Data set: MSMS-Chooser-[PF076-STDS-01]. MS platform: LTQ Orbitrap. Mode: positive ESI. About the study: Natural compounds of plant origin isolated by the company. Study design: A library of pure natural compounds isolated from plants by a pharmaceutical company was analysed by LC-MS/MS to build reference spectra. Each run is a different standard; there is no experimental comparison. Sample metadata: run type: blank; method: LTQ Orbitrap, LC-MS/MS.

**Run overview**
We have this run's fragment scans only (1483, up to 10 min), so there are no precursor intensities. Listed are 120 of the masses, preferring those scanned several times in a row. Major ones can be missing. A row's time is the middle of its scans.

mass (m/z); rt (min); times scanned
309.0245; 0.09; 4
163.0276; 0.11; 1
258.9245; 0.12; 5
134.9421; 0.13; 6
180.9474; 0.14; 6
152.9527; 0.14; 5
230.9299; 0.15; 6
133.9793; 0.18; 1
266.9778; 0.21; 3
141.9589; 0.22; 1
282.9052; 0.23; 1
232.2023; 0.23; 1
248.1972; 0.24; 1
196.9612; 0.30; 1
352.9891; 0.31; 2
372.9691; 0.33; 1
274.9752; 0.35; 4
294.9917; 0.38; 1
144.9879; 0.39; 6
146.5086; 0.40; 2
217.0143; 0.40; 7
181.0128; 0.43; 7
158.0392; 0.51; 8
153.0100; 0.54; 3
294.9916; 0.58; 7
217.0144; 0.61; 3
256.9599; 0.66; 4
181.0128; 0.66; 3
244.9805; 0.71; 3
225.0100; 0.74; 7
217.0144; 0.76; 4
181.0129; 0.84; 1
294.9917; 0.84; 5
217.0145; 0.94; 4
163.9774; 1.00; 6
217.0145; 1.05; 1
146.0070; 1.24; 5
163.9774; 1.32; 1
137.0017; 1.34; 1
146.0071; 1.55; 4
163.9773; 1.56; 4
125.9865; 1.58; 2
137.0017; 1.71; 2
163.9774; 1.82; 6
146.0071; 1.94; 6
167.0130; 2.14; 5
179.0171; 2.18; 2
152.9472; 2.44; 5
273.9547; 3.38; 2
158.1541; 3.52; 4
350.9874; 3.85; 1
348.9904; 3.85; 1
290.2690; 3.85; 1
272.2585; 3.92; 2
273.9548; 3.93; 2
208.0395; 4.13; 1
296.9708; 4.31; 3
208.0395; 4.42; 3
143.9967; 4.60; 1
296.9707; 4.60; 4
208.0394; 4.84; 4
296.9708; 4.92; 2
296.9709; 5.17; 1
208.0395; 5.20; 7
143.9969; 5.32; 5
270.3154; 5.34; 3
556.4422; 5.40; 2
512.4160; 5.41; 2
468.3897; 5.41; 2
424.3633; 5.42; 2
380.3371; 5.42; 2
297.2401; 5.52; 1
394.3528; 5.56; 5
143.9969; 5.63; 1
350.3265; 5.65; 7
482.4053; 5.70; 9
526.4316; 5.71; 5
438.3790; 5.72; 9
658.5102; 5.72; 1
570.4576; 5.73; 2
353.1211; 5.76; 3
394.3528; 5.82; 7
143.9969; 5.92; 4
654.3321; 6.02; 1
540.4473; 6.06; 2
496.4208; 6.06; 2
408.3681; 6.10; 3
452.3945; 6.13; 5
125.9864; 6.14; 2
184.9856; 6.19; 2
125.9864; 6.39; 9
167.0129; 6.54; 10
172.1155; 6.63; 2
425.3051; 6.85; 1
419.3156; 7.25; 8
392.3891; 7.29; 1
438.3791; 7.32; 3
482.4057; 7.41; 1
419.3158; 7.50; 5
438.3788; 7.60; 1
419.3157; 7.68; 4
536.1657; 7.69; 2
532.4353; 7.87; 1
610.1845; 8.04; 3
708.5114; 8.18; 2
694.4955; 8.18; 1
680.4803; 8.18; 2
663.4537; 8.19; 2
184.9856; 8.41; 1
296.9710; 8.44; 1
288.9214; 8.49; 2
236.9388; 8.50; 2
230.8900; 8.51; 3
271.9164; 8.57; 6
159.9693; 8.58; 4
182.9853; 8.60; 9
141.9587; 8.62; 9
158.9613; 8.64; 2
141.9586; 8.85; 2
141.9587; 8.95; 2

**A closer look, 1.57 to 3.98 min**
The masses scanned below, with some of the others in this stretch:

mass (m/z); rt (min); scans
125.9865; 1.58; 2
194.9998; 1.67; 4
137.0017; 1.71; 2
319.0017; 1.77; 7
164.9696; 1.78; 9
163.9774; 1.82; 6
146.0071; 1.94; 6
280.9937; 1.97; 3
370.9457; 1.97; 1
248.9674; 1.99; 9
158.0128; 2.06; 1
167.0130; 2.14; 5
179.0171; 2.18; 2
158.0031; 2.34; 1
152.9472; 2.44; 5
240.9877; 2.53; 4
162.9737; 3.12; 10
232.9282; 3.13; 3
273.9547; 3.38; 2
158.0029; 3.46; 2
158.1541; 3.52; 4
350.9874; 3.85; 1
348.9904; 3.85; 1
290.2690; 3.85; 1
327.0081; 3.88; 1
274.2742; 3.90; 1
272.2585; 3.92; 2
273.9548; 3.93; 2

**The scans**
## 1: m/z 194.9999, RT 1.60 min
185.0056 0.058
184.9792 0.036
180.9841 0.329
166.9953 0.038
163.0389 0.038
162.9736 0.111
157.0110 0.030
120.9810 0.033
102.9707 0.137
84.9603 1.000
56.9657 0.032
Reads as inorganic or metal-containing ion. Confidence 0.80.

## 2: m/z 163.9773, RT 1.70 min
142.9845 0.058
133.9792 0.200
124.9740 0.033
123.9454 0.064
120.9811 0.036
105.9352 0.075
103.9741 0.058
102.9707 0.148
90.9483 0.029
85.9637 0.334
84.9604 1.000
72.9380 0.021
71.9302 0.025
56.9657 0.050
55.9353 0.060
Reads as inorganic or metal-containing ion. Confidence 0.80.

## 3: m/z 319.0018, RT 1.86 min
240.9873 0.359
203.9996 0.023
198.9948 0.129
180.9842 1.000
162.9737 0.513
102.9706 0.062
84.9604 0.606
Reads as inorganic or metal-containing ion. Confidence 0.80.

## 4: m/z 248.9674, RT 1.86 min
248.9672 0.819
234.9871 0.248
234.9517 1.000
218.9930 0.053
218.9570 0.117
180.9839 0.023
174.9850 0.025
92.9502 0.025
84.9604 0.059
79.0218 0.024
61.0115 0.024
Reads as inorganic or metal-containing ion. Confidence 0.80.

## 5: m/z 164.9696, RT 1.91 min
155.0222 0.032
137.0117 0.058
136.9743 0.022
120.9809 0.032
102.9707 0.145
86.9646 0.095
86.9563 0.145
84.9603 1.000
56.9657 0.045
Reads as inorganic or metal-containing ion. Confidence 0.80.

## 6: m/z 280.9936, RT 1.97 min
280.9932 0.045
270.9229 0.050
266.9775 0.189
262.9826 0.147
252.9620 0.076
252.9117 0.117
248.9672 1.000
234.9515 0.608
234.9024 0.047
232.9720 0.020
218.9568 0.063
Reads as inorganic or metal-containing ion. Confidence 0.80.

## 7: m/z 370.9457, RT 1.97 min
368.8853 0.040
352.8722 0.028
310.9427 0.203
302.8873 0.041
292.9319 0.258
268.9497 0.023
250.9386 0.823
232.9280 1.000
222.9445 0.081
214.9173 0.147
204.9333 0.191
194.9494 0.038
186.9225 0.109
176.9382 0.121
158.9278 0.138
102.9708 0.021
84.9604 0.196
Reads as inorganic or metal-containing ion. Confidence 0.80.

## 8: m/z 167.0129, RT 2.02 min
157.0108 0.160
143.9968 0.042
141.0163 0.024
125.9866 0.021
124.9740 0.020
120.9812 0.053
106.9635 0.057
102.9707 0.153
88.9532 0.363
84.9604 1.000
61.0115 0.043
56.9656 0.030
Reads as inorganic or metal-containing ion. This scan alone may not settle the call. Confidence 0.77.

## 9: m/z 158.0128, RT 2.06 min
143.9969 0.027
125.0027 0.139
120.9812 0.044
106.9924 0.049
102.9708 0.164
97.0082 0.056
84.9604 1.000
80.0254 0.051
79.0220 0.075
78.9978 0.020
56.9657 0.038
Reads as calcium adduct ion (CaC4H8NO3+). Confidence 0.75.

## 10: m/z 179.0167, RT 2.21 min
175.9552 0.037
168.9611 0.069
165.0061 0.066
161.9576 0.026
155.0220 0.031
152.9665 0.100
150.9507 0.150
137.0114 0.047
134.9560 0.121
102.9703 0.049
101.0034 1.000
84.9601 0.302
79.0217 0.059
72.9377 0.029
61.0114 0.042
Best ion formula, uncertain: C4H12NaO2S2+. Confidence 0.86.
Annotated peaks: 61.0114 = C2H5S+; 79.0217 = C2H7OS+; 101.0034 = C2H6NaOS+; 134.9560 = CH4NaO2S2+

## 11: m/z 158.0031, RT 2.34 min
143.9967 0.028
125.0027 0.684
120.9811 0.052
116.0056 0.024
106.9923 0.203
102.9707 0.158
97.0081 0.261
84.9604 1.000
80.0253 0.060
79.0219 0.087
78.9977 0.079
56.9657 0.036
Reads as calcium adduct ion (CaC6H4N3+). Confidence 0.67.

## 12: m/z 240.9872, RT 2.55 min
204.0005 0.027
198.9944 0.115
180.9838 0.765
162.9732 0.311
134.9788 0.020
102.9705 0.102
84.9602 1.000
Reads as inorganic or metal-containing ion. This scan alone may not settle the call. Confidence 0.73.

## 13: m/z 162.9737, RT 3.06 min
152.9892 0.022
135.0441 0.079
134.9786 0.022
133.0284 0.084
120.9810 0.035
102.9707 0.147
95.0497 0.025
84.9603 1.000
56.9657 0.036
Reads as inorganic or metal-containing ion. Confidence 0.80.

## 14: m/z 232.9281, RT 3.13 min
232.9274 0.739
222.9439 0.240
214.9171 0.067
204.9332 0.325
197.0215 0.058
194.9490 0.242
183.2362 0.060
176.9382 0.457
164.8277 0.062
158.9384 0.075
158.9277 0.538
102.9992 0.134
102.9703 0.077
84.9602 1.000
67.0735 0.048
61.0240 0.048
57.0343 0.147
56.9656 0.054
Reads as inorganic or metal-containing ion. Confidence 0.80.

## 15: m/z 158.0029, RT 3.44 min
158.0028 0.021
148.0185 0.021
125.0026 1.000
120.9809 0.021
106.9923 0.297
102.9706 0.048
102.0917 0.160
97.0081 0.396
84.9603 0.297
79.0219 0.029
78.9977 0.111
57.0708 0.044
Reads as calcium adduct ion (CaC6H4N3+). Confidence 0.67.

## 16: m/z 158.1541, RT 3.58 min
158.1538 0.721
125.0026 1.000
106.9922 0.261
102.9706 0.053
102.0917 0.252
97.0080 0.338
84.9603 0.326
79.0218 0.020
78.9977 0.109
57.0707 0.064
Best ion formula, uncertain: C9H20NO+. This scan alone may not settle the call. Some main peaks are unassigned, so the spectrum may be mixed.

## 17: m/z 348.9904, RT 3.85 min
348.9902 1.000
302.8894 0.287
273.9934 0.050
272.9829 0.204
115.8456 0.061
Best ion formula, uncertain: C9H18Cl3NaO4P+. Another ion of the same compound would help confirm this.

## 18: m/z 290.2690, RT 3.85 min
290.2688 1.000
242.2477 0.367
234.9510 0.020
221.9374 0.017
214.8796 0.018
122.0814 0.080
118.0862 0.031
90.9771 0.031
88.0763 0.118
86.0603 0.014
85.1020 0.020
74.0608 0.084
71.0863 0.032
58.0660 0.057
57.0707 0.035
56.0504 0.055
Likely formula C16H35NO3 ([M+H]+, ion C16H36NO3+). Confidence 0.89.
Candidates for C16H35NO3 [M+H]+, with the chance of each: 49% N,N-bis(2-hydroxyethyl)dodecan-1-amine oxide, CCCCCCCCCCCC[N+]([O-])(CCO)CCO; 51% other
Annotated peaks: 56.0504 = C3H6N+; 57.0707 = C4H9+; 58.0660 = C3H8N+; 71.0863 = C5H11+; 74.0608 = C3H8NO+; 85.1020 = C6H13+; 88.0763 = C4H10NO+; 118.0862 = C5H12NO2+; 122.0814 = C4H12NO3+; 242.2477 = C15H32NO+; 290.2688 = precursor

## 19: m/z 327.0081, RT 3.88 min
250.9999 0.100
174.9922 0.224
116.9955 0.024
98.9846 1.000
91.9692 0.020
Best ion formula, uncertain: C9H19Cl3O4P+. Confidence 0.80.
Candidates for C9H18Cl3O4P [M+H]+, with the chance of each: 38% Tris(2-chloropropyl) phosphate, CC(Cl)COP(=O)(OCC(C)Cl)OCC(C)Cl; 17% Tris(1-chloro-2-propyl)phosphate, CC(CCl)OP(=O)(OC(C)CCl)OC(C)CCl; 6% bis(1-chloropropan-2-yl) 2-chloropropyl phosphate, CC(Cl)COP(=O)(OC(C)CCl)OC(C)CCl; 4% 1-chloropropan-2-yl bis(2-chloropropyl) phosphate, CC(Cl)COP(=O)(OCC(C)Cl)OC(C)CCl; 4% Tris(3-chloropropyl) phosphate, O=P(OCCCCl)(OCCCCl)OCCCCl; 31% other

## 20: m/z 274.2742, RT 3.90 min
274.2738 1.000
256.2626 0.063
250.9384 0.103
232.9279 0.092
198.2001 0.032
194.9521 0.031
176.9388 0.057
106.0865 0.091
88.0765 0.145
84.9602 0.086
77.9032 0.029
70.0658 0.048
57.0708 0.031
Best ion formula, uncertain: C16H36NO2+. The call may need more than this one scan. Confidence 0.63.
Annotated peaks: 57.0708 = C4H9+; 256.2626 = C16H34NO+; 274.2738 = precursor

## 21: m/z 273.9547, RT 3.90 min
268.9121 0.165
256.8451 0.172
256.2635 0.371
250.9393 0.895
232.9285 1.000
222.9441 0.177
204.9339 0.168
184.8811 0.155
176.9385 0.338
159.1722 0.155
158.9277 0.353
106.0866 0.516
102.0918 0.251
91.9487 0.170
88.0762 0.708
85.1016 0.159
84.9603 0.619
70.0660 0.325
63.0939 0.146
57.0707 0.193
Reads as inorganic or metal-containing ion. This scan alone may not settle the call. Confidence 0.78.

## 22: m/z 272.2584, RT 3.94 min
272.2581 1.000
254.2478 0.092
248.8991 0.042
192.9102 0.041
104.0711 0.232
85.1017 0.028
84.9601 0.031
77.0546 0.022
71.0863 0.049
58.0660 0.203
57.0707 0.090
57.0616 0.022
Likely 2-(Dodecyldimethylammonio)acetate, CCCCCCCCCCCC[N+](C)(C)CC(=O)[O-] or a close isomer (C16H33NO2, [M+H]+). Confidence 0.80.
Annotated peaks: 57.0707 = C4H9+; 58.0660 = C3H8N+; 71.0863 = C5H11+; 85.1017 = C6H13+; 104.0711 = C4H10NO2+; 254.2478 = C16H32NO+; 272.2581 = precursor

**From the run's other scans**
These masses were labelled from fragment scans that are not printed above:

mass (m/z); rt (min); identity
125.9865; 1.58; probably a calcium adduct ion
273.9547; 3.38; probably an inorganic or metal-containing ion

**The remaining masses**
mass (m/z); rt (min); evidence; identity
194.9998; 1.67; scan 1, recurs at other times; probably an inorganic or metal-containing ion (perhaps background, or a peak's tail)
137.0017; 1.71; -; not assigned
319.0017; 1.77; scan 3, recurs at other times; probably an inorganic or metal-containing ion (perhaps background, or a peak's tail)
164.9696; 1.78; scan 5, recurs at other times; probably an inorganic or metal-containing ion (perhaps background, or a peak's tail)
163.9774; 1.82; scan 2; probably an inorganic or metal-containing ion
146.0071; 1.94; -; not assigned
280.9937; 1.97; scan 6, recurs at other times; probably an inorganic or metal-containing ion (perhaps background, or a peak's tail)
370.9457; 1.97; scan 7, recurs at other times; probably an inorganic or metal-containing ion (perhaps background, or a peak's tail)
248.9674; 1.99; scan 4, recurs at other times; probably an inorganic or metal-containing ion (perhaps background, or a peak's tail)
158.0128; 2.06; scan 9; probably a calcium adduct ion
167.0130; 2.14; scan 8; probably an inorganic or metal-containing ion
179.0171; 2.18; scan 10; tentatively C4H12NaO2S2+
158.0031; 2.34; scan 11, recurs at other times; probably a calcium adduct ion (perhaps background, or a peak's tail)
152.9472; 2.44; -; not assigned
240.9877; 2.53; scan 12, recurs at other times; probably an inorganic or metal-containing ion (perhaps background, or a peak's tail)
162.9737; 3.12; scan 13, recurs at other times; probably an inorganic or metal-containing ion (perhaps background, or a peak's tail)
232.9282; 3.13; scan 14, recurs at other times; probably an inorganic or metal-containing ion (perhaps background, or a peak's tail)
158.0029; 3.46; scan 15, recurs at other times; probably a calcium adduct ion (perhaps background, or a peak's tail)
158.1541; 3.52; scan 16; tentatively C9H20NO+ (the spectrum may be mixed)
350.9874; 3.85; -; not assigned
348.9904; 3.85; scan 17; tentatively C9H18Cl3NaO4P+
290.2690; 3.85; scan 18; probably C16H35NO3 [M+H]+
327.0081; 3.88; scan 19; tentatively C9H19Cl3O4P+
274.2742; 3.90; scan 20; tentatively C16H36NO2+
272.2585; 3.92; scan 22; likely 2-(Dodecyldimethylammonio)acetate or an isomer, C16H33NO2 [M+H]+, usually a lab contaminant
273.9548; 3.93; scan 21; probably an inorganic or metal-containing ion